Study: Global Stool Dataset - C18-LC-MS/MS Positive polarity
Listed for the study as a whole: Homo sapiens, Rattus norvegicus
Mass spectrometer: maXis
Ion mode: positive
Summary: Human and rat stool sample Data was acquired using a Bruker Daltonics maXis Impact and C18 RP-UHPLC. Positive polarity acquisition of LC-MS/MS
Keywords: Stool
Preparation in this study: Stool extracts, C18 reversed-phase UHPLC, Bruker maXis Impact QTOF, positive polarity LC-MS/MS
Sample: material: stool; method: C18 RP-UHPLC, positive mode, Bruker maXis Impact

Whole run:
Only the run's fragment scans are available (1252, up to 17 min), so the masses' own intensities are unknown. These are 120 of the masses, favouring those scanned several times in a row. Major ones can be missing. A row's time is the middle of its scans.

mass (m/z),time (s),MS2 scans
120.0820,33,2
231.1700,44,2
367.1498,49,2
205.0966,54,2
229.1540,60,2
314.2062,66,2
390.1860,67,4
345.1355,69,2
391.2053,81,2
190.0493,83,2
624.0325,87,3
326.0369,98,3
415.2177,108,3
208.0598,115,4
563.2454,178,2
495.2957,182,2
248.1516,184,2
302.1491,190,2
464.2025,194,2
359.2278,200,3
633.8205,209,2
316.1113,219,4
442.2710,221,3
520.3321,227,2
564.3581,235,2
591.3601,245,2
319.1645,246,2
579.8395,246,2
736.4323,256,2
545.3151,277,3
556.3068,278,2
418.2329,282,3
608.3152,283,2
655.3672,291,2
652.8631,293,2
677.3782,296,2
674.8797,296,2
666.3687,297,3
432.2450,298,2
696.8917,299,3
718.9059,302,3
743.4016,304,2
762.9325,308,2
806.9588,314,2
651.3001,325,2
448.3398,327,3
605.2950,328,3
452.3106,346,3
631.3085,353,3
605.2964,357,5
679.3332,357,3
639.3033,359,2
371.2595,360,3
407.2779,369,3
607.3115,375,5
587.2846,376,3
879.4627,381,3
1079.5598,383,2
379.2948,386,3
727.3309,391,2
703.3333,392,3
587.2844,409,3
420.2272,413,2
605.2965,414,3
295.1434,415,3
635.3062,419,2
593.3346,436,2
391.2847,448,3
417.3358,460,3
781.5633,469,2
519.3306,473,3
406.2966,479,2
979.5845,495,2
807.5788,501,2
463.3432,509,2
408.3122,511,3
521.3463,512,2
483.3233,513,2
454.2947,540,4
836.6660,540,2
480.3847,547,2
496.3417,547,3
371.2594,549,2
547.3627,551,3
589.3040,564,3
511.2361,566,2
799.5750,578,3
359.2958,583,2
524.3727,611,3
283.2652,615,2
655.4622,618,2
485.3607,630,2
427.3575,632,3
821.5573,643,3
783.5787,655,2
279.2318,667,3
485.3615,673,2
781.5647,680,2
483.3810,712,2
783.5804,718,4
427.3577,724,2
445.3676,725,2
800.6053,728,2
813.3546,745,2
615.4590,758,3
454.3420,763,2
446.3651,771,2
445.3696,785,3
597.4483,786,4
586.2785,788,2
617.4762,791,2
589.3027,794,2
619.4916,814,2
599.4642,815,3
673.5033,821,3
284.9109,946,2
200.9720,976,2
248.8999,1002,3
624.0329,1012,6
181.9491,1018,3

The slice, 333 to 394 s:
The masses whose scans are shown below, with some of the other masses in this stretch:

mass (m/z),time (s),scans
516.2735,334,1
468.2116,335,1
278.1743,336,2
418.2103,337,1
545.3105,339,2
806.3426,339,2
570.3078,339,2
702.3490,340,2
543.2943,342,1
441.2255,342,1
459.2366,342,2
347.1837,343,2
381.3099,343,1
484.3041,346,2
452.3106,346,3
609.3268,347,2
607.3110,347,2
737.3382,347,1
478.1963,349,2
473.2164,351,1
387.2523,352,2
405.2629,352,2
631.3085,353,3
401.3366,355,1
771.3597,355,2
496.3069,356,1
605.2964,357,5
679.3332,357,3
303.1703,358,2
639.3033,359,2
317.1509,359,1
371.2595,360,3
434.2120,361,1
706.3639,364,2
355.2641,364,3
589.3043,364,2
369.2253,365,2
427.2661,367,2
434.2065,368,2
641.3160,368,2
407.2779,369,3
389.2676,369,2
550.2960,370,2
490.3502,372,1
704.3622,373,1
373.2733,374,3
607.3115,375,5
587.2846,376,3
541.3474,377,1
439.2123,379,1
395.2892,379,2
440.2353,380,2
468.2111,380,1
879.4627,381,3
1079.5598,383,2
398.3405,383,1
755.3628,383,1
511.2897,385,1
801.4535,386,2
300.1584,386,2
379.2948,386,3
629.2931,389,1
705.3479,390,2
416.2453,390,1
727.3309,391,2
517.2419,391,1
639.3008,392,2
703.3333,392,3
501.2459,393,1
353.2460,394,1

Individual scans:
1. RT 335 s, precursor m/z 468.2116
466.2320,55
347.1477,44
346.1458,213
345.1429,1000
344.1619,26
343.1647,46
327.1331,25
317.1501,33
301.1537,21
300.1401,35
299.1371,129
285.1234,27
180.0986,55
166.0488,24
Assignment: Tentative composition C25H30N3O6+.
Assigned peaks:
m/z 345.1429 C18H21N2O5+
m/z 299.1371 C17H19N2O3+
m/z 180.0986 C5H14N3O4+

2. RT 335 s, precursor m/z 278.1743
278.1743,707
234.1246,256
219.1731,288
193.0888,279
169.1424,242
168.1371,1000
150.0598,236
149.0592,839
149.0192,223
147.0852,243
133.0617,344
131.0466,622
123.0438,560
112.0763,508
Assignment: Ion C16H24NO3+, likely [M+H]+ of C16H23NO3; structure open.
Assigned peaks:
m/z 278.1743 C16H24NO3+ precursor
m/z 219.1731 C15H23O+
m/z 168.1371 C10H18NO+
m/z 149.0592 C9H9O2+
m/z 123.0438 C7H7O2+
m/z 112.0763 C6H10NO+
Structure candidates for C16H23NO3 [M+H]+, most likely first:
O=C(CCCCc1ccc(O)c(O)c1)N1CCCCC1, p=0.44
something else, p=0.56

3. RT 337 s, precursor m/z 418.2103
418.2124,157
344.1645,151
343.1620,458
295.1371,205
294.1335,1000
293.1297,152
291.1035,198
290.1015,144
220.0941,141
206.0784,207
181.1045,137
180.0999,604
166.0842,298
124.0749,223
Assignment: No formula scored well. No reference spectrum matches.

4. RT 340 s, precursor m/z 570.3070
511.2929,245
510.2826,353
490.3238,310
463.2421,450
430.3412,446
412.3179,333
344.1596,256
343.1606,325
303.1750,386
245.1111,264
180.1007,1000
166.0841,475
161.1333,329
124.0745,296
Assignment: Ion C29H48NO8S+, likely [M+H]+ of C29H47NO8S; structure open. Class: Steroids and steroid derivatives. This scan alone may not settle the call.
Assigned peaks:
m/z 510.2826 C27H44NO6S+
m/z 412.3179 C27H42NO2+
m/z 180.1007 C10H14NO2+
m/z 166.0841 C9H12NO2+
m/z 161.1333 C12H17+
m/z 124.0745 C7H10NO+

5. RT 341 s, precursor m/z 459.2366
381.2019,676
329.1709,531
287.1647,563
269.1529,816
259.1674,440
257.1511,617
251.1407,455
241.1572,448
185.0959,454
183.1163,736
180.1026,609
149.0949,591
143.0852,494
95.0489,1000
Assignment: Tentative composition C26H35O7+. This scan alone may not settle the call.
Assigned peaks:
m/z 381.2019 C24H29O4+
m/z 329.1709 C20H25O4+
m/z 287.1647 C18H23O3+
m/z 269.1529 C18H21O2+
m/z 259.1674 C17H23O2+
m/z 257.1511 C17H21O2+
m/z 251.1407 C18H19O+
m/z 241.1572 C17H21O+
m/z 185.0959 C13H13O+
m/z 183.1163 C14H15+
m/z 149.0949 C10H13O+
m/z 143.0852 C11H11+
m/z 95.0489 C6H7O+

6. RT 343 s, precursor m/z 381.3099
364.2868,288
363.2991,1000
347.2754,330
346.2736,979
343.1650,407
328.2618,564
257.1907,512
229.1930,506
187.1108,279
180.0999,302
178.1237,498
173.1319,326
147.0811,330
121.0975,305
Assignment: Tentative composition C22H41N2O3+. This scan alone may not settle the call.
Assigned peaks:
m/z 364.2868 C22H38NO3+
m/z 363.2991 C22H39N2O2+
m/z 346.2736 C22H36NO2+
m/z 328.2618 C22H34NO+
m/z 229.1930 C12H25N2O2+
m/z 187.1108 C13H15O+
m/z 180.0999 C10H14NO2+
m/z 178.1237 C11H16NO+
m/z 173.1319 C13H17+
m/z 147.0811 C10H11O+
m/z 121.0975 C4H13N2O2+

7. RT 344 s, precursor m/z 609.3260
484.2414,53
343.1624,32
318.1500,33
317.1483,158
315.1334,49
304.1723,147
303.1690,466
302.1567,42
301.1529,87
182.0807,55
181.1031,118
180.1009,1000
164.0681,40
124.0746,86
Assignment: Ion C33H45N4O7+, likely [M+H]+ of C33H44N4O7; structure open. Class: Tetrapyrroles and derivatives.
Assigned peaks:
m/z 484.2414 C26H34N3O6+
m/z 315.1334 C17H19N2O4+
m/z 182.0807 C9H12NO3+
m/z 180.1009 C10H14NO2+
m/z 124.0746 C7H10NO+

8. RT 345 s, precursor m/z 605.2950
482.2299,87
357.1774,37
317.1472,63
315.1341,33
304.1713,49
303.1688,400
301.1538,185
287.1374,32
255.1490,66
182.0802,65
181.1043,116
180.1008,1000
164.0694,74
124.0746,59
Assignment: Ion C33H41N4O7+, likely [M+H]+ of C33H40N4O7; structure open. Class: Tetrapyrroles and derivatives.
Assigned peaks:
m/z 301.1538 C17H21N2O3+
m/z 255.1490 C16H19N2O+
m/z 182.0802 C9H12NO3+
m/z 180.1008 C10H14NO2+
m/z 164.0694 C9H10NO2+
m/z 124.0746 C7H10NO+

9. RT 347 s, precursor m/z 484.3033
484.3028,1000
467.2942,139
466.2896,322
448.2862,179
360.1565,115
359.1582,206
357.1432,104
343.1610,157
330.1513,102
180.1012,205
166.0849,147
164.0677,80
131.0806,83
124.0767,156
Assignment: Tentative composition C29H42NO5+. This scan alone may not settle the call.

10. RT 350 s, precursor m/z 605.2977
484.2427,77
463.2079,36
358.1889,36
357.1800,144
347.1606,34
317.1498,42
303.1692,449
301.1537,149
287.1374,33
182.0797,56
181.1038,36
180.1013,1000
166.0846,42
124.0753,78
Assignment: Ion C33H41N4O7+, likely [M+H]+ of C33H40N4O7; structure open. Class: Tetrapyrroles and derivatives.
Assigned peaks:
m/z 301.1537 C17H21N2O3+
m/z 182.0797 C9H12NO3+
m/z 180.1013 C10H14NO2+
m/z 124.0753 C7H10NO+

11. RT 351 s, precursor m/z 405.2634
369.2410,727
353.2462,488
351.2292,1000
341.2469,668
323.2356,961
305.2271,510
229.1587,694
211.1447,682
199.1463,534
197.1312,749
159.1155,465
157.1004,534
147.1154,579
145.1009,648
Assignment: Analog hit: Dehydrocholic acid | CC(CCC(=O)O)C1CCC2C3C(=O)CC4CC(=O)CCC4(C)C3CC(=O)C12C | [M+H]+ | delta +2.0157 | +H2. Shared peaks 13, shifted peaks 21. Ion C24H37O5+, neutral C24H36O5. The link is tentative.
Assigned peaks:
m/z 369.2410 C24H33O3+
m/z 351.2292 C24H31O2+
m/z 341.2469 C23H33O2+
m/z 323.2356 C23H31O+
m/z 305.2271 C23H29+
m/z 229.1587 C16H21O+
m/z 199.1463 C15H19+
m/z 197.1312 C15H17+
m/z 159.1155 C12H15+
m/z 157.1004 C12H13+
m/z 147.1154 C11H15+
m/z 145.1009 C11H13+

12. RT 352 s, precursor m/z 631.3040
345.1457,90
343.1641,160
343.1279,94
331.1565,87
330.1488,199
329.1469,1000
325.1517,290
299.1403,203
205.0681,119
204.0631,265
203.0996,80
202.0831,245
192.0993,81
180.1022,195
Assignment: Tentative composition C32H48NaO11+. Another ion of the same compound would help confirm this.
Assigned peaks:
m/z 325.1517 C13H25O9+

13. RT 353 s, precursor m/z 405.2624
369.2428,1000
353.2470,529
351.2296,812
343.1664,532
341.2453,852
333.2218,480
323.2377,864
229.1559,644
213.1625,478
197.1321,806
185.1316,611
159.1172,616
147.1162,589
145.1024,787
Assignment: Ion C24H37O5+, likely [M+H]+ of C24H36O5; structure open. Class: Steroids and steroid derivatives.
Assigned peaks:
m/z 369.2428 C24H33O3+
m/z 351.2296 C24H31O2+
m/z 341.2453 C23H33O2+
m/z 333.2218 C24H29O+
m/z 323.2377 C23H31O+
m/z 229.1559 C16H21O+
m/z 213.1625 C16H21+
m/z 197.1321 C15H17+
m/z 185.1316 C14H17+
m/z 159.1172 C12H15+
m/z 147.1162 C11H15+
m/z 145.1024 C11H13+
Structure candidates for C24H36O5 [M+H]+, most likely first:
7beta-hydroxy-3,12-dioxo-5beta-cholan-24-oate, CC(CCC(=O)O)C1CCC2C3C(O)CC4CC(=O)CCC4(C)C3CC(=O)C12C, p=0.09
3alpha-Hydroxy-11,12-dioxo-5beta-cholan-24-oic Acid, CC(CCC(=O)O)C1CCC2C3CCC4CC(O)CCC4(C)C3C(=O)C(=O)C12C, p=0.04
something else, p=0.87

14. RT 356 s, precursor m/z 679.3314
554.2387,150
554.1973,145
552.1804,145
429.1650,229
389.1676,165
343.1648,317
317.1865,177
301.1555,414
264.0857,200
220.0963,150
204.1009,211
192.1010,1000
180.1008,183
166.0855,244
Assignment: Tentative composition C34H48N4NaO9+. Another ion of the same compound would help confirm this.

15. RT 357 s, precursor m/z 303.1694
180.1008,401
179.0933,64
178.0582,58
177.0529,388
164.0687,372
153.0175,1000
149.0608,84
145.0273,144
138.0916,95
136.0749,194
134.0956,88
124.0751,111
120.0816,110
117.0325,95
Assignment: Tentative composition C17H23N2O3+. This scan alone may not settle the call.
Assigned peaks:
m/z 180.1008 C10H14NO2+
m/z 177.0529 C10H9O3+
m/z 164.0687 C9H10NO2+
m/z 149.0608 C9H9O2+
m/z 145.0273 C9H5O2+
m/z 138.0916 C8H12NO+
m/z 136.0749 C8H10NO+
m/z 134.0956 C9H12N+
m/z 124.0751 C7H10NO+
m/z 120.0816 C8H10N+
m/z 117.0325 C8H5O+

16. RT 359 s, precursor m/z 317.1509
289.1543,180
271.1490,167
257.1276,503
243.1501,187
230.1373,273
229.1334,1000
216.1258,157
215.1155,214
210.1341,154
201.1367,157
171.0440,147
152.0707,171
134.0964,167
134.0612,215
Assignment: Tentative composition C17H21N2O4+.
Assigned peaks:
m/z 289.1543 C16H21N2O3+
m/z 257.1276 C15H17N2O2+
m/z 243.1501 C15H19N2O+
m/z 229.1334 C14H17N2O+
m/z 201.1367 C13H17N2+
m/z 171.0440 C11H7O2+
m/z 152.0707 C8H10NO2+
m/z 134.0964 C9H12N+
m/z 134.0612 C8H8NO+

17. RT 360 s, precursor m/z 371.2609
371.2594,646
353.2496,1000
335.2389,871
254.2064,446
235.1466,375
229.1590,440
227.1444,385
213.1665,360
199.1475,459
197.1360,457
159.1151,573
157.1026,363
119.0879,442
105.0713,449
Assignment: The ion is C24H35O3+. Class: Steroids and steroid derivatives.
Assigned peaks:
m/z 371.2594 C24H35O3+ precursor
m/z 353.2496 C24H33O2+
m/z 335.2389 C24H31O+
m/z 229.1590 C16H21O+
m/z 227.1444 C16H19O+
m/z 199.1475 C15H19+
m/z 159.1151 C12H15+
m/z 157.1026 C12H13+
m/z 105.0713 C8H9+

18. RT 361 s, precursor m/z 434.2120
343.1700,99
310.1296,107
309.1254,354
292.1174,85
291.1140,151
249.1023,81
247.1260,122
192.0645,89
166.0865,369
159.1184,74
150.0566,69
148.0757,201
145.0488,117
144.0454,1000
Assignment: Ion C25H28N3O4+, likely [M+H]+ of C25H27N3O4; structure open. This scan alone may not settle the call.
Assigned peaks:
m/z 343.1700 C24H23O2+
m/z 249.1023 C16H13N2O+
m/z 192.0645 C10H10NO3+
m/z 166.0865 C9H12NO2+
m/z 159.1184 C12H15+
m/z 150.0566 C8H8NO2+
m/z 148.0757 C9H10NO+
m/z 144.0454 C9H6NO+

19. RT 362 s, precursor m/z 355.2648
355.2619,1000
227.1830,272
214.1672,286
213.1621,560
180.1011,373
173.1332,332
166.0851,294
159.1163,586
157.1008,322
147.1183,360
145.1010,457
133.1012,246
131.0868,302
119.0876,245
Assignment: The ion is C24H35O2+.
Assigned peaks:
m/z 355.2619 C24H35O2+ precursor
m/z 213.1621 C16H21+
m/z 173.1332 C13H17+
m/z 159.1163 C12H15+
m/z 157.1008 C12H13+
m/z 147.1183 C11H15+
m/z 145.1010 C11H13+
m/z 133.1012 C10H13+
m/z 131.0868 C10H11+

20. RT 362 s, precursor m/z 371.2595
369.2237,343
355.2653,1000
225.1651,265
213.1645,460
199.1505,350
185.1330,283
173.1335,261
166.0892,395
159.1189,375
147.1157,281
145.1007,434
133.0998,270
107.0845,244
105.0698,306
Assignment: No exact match. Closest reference: 6a,12a-Dihydroxylithocholic acid, CC(CCC(=O)O)C1CCC2C3CC(O)C4CC(O)CCC4(C)C3CC(O)C12C ([M+H-2H2O]+ 373.2737), shifted by -2.0157 (-H2). (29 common, 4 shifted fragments) That gives C24H35O3+. Treat the relationship as a lead only.
Assigned peaks:
m/z 225.1651 C17H21+
m/z 213.1645 C16H21+
m/z 185.1330 C14H17+
m/z 173.1335 C13H17+
m/z 147.1157 C11H15+
m/z 145.1007 C11H13+
m/z 133.0998 C10H13+
m/z 107.0845 C8H11+
m/z 105.0698 C8H9+

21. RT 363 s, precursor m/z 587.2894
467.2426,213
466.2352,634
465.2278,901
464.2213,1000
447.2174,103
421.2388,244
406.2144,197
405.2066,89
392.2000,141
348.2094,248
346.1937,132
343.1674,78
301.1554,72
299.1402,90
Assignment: Ion C33H39N4O6+, likely [M+H]+ of C33H38N4O6; structure open. Class: Tetrapyrroles and derivatives.
Assigned peaks:
m/z 447.2174 C28H31O5+
Structure candidates for C33H38N4O6 [M+H]+, most likely first:
C=CC1=C(C)C(Cc2[nH]c(C=c3[nH]c(=CC4=NC(=O)C(C)C4=CC)c(C)c3CCC(=O)O)c(CCC(=O)O)c2C)NC1=O, p=0.22
something else, p=0.78

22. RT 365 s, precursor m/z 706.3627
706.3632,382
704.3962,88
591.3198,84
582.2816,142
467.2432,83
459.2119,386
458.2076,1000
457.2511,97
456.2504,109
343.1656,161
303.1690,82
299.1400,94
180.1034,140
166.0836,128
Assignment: Formula only (level 4): C43H48FN3O5, [M+H]+.

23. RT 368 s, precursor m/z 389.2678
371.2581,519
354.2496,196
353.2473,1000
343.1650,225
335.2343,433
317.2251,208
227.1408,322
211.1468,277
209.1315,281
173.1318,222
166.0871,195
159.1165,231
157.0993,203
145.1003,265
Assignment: The ion is C24H37O4+. Class: Steroids and steroid derivatives.
Assigned peaks:
m/z 371.2581 C24H35O3+
m/z 353.2473 C24H33O2+
m/z 335.2343 C24H31O+
m/z 317.2251 C24H29+
m/z 227.1408 C16H19O+
m/z 211.1468 C16H19+
m/z 209.1315 C16H17+
m/z 173.1318 C13H17+
m/z 159.1165 C12H15+
m/z 157.0993 C12H13+
m/z 145.1003 C11H13+

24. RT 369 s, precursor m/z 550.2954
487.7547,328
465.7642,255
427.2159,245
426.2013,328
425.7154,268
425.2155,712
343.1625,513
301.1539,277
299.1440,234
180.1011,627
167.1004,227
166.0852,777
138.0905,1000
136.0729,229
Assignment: No formula scored well. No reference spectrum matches.

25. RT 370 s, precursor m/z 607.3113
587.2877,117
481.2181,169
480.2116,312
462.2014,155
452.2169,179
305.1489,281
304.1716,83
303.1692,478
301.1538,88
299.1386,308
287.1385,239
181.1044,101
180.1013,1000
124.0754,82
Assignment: Ion C33H43N4O7+, likely [M+H]+ of C33H42N4O7; structure open. Class: Tetrapyrroles and derivatives.
Assigned peaks:
m/z 481.2181 C28H33O7+
m/z 305.1489 C16H21N2O4+
m/z 301.1538 C17H21N2O3+
m/z 299.1386 C17H19N2O3+
m/z 287.1385 C16H19N2O3+
m/z 180.1013 C10H14NO2+
m/z 124.0754 C7H10NO+

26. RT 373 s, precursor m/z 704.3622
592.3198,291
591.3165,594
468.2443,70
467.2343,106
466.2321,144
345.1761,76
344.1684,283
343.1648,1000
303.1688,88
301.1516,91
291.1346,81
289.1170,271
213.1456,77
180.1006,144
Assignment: Candidate ion formulas, none certain: C44H50NO7+ 0.10. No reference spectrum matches.

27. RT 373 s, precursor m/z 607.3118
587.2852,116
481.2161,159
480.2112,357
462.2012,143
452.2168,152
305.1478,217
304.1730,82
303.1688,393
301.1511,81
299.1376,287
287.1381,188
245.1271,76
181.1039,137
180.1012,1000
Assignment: Ion C33H43N4O7+, likely [M+H]+ of C33H42N4O7; structure open. Class: Tetrapyrroles and derivatives.
Assigned peaks:
m/z 287.1381 C16H19N2O3+
m/z 245.1271 C14H17N2O2+
m/z 180.1012 C10H14NO2+

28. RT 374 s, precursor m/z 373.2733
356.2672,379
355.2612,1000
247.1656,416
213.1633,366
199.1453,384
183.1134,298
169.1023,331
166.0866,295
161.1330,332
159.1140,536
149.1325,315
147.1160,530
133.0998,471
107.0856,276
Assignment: The ion is C24H37O3+. Class: Steroids and steroid derivatives.
Assigned peaks:
m/z 355.2612 C24H35O2+
m/z 213.1633 C16H21+
m/z 169.1023 C13H13+
m/z 161.1330 C12H17+
m/z 149.1325 C11H17+
m/z 147.1160 C11H15+
m/z 133.0998 C10H13+
m/z 107.0856 C8H11+

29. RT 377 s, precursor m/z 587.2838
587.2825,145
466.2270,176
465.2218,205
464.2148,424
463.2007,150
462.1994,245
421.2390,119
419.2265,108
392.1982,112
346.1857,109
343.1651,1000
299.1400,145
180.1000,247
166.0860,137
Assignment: Ion C33H39N4O6+, likely [M+H]+ of C33H38N4O6; structure open. Class: Tetrapyrroles and derivatives. This scan alone may not settle the call.
Assigned peaks:
m/z 587.2825 C33H39N4O6+ precursor
m/z 466.2270 C27H32NO6+
m/z 464.2148 C26H30N3O5+
m/z 462.1994 C26H28N3O5+
m/z 166.0860 C9H12NO2+

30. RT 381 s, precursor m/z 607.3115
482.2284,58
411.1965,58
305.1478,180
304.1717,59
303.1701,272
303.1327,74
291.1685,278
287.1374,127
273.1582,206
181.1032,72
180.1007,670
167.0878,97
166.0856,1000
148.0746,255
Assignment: Ion C33H43N4O7+, likely [M+H]+ of C33H42N4O7; structure open. Class: Tetrapyrroles and derivatives.
Assigned peaks:
m/z 411.1965 C28H27O3+
m/z 303.1701 C17H23N2O3+
m/z 180.1007 C10H14NO2+
m/z 166.0856 C9H12NO2+
m/z 148.0746 C9H10NO+

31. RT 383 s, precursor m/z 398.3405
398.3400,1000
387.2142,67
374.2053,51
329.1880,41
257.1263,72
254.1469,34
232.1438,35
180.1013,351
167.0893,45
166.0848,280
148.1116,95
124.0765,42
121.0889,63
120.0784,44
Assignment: Tentative composition C27H44NO+. This scan alone may not settle the call.

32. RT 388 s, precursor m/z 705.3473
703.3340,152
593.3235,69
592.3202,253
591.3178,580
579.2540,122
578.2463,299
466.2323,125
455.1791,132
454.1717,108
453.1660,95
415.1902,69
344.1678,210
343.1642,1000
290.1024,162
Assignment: Tentative composition C38H49N4O9+. Class: Tetrapyrroles and derivatives. Another ion of the same compound would help confirm this.
Assigned peaks:
m/z 591.3178 C33H43N4O6+
m/z 454.1717 C27H24N3O4+
m/z 290.1024 C15H16NO5+

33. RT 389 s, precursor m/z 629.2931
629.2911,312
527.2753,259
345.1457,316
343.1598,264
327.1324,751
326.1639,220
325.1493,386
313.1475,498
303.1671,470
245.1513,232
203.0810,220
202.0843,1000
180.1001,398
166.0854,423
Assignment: Ion C33H42N4NaO7+, likely [M+Na]+ of C33H42N4O7; structure open. Class: Tetrapyrroles and derivatives. Another ion of the same compound would help confirm this.

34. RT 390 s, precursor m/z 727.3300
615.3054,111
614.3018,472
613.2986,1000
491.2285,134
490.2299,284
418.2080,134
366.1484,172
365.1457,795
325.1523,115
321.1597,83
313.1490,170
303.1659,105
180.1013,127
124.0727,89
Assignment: Ion C38H48N4NaO9+, likely [M+Na]+ of C38H48N4O9; structure open. Class: Tetrapyrroles and derivatives.

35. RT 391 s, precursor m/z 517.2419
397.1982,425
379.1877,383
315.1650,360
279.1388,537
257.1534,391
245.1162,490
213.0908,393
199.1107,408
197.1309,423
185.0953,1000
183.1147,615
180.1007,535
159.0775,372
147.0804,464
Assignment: Ion C28H37O9+, likely [M+H]+ of C28H36O9; structure open. This scan alone may not settle the call.
Assigned peaks:
m/z 397.1982 C24H29O5+
m/z 379.1877 C24H27O4+
m/z 315.1650 C12H27O9+
m/z 279.1388 C19H19O2+
m/z 257.1534 C17H21O2+
m/z 245.1162 C15H17O3+
m/z 213.0908 C14H13O2+
m/z 199.1107 C14H15O+
m/z 197.1309 C15H17+
m/z 185.0953 C13H13O+
m/z 183.1147 C14H15+
m/z 147.0804 C10H11O+

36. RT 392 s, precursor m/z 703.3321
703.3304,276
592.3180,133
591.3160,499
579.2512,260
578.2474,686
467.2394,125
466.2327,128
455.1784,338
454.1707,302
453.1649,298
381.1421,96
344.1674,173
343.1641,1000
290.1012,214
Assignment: Candidate ion formulas, none certain: C32H51N2O15+ 0.09. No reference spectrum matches.

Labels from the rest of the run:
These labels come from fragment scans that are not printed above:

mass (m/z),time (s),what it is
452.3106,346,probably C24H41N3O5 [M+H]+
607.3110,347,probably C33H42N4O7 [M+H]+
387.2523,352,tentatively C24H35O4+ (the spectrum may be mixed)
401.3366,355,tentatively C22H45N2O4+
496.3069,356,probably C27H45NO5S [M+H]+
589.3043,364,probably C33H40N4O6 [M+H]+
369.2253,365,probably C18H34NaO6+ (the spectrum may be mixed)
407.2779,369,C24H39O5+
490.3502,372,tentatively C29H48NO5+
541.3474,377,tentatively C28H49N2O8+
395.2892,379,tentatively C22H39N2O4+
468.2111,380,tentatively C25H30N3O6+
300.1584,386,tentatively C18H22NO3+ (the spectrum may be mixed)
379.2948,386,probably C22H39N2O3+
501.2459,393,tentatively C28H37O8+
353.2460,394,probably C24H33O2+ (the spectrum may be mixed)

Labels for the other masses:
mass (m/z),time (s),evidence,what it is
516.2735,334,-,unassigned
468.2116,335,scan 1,tentatively C25H30N3O6+
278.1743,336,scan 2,probably C16H23NO3 [M+H]+
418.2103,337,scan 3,unassigned
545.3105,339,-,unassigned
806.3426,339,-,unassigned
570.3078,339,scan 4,probably C29H47NO8S [M+H]+
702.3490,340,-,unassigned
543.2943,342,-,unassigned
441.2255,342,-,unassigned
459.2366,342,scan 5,tentatively C26H35O7+
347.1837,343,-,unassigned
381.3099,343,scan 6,tentatively C22H41N2O3+
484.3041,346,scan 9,tentatively C29H42NO5+
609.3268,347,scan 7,probably C33H44N4O7 [M+H]+
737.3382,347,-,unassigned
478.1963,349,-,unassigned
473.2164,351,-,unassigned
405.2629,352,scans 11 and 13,probably C24H36O5 [M+H]+
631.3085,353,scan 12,tentatively C32H48NaO11+
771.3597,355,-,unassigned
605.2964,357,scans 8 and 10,probably C33H40N4O7 [M+H]+
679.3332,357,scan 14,tentatively C34H48N4NaO9+
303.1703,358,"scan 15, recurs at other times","tentatively C17H23N2O3+ (perhaps background, or a peak's tail)"
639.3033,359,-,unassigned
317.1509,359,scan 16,tentatively C17H21N2O4+
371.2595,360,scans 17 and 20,C24H35O3+
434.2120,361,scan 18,probably C25H27N3O4 [M+H]+
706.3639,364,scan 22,probably C43H48FN3O5 [M+H]+
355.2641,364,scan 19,C24H35O2+
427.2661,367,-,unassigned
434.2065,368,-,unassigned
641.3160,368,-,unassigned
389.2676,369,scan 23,C24H37O4+
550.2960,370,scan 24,unassigned
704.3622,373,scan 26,unassigned
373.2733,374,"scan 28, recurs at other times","C24H37O3+ (perhaps background, or a peak's tail)"
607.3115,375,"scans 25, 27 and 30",probably C33H42N4O7 [M+H]+
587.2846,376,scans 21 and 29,probably C33H38N4O6 [M+H]+
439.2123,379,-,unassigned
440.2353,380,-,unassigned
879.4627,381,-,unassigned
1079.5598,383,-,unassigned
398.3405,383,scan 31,tentatively C27H44NO+
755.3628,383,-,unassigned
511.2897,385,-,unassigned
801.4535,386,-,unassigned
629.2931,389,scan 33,probably C33H42N4O7 [M+Na]+
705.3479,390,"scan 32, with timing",probably [M+H]+ of the molecule that gives 727.3309 (C38H48N4O9)
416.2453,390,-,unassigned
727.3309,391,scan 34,probably C38H48N4O9 [M+Na]+
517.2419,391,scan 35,probably C28H36O9 [M+H]+
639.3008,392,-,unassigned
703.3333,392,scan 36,unassigned

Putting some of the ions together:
- At 391 s, 2 masses probably come from one molecule, C38H48N4O9: 727.3309 [M+Na]+ and 705.3479 [M+H]+.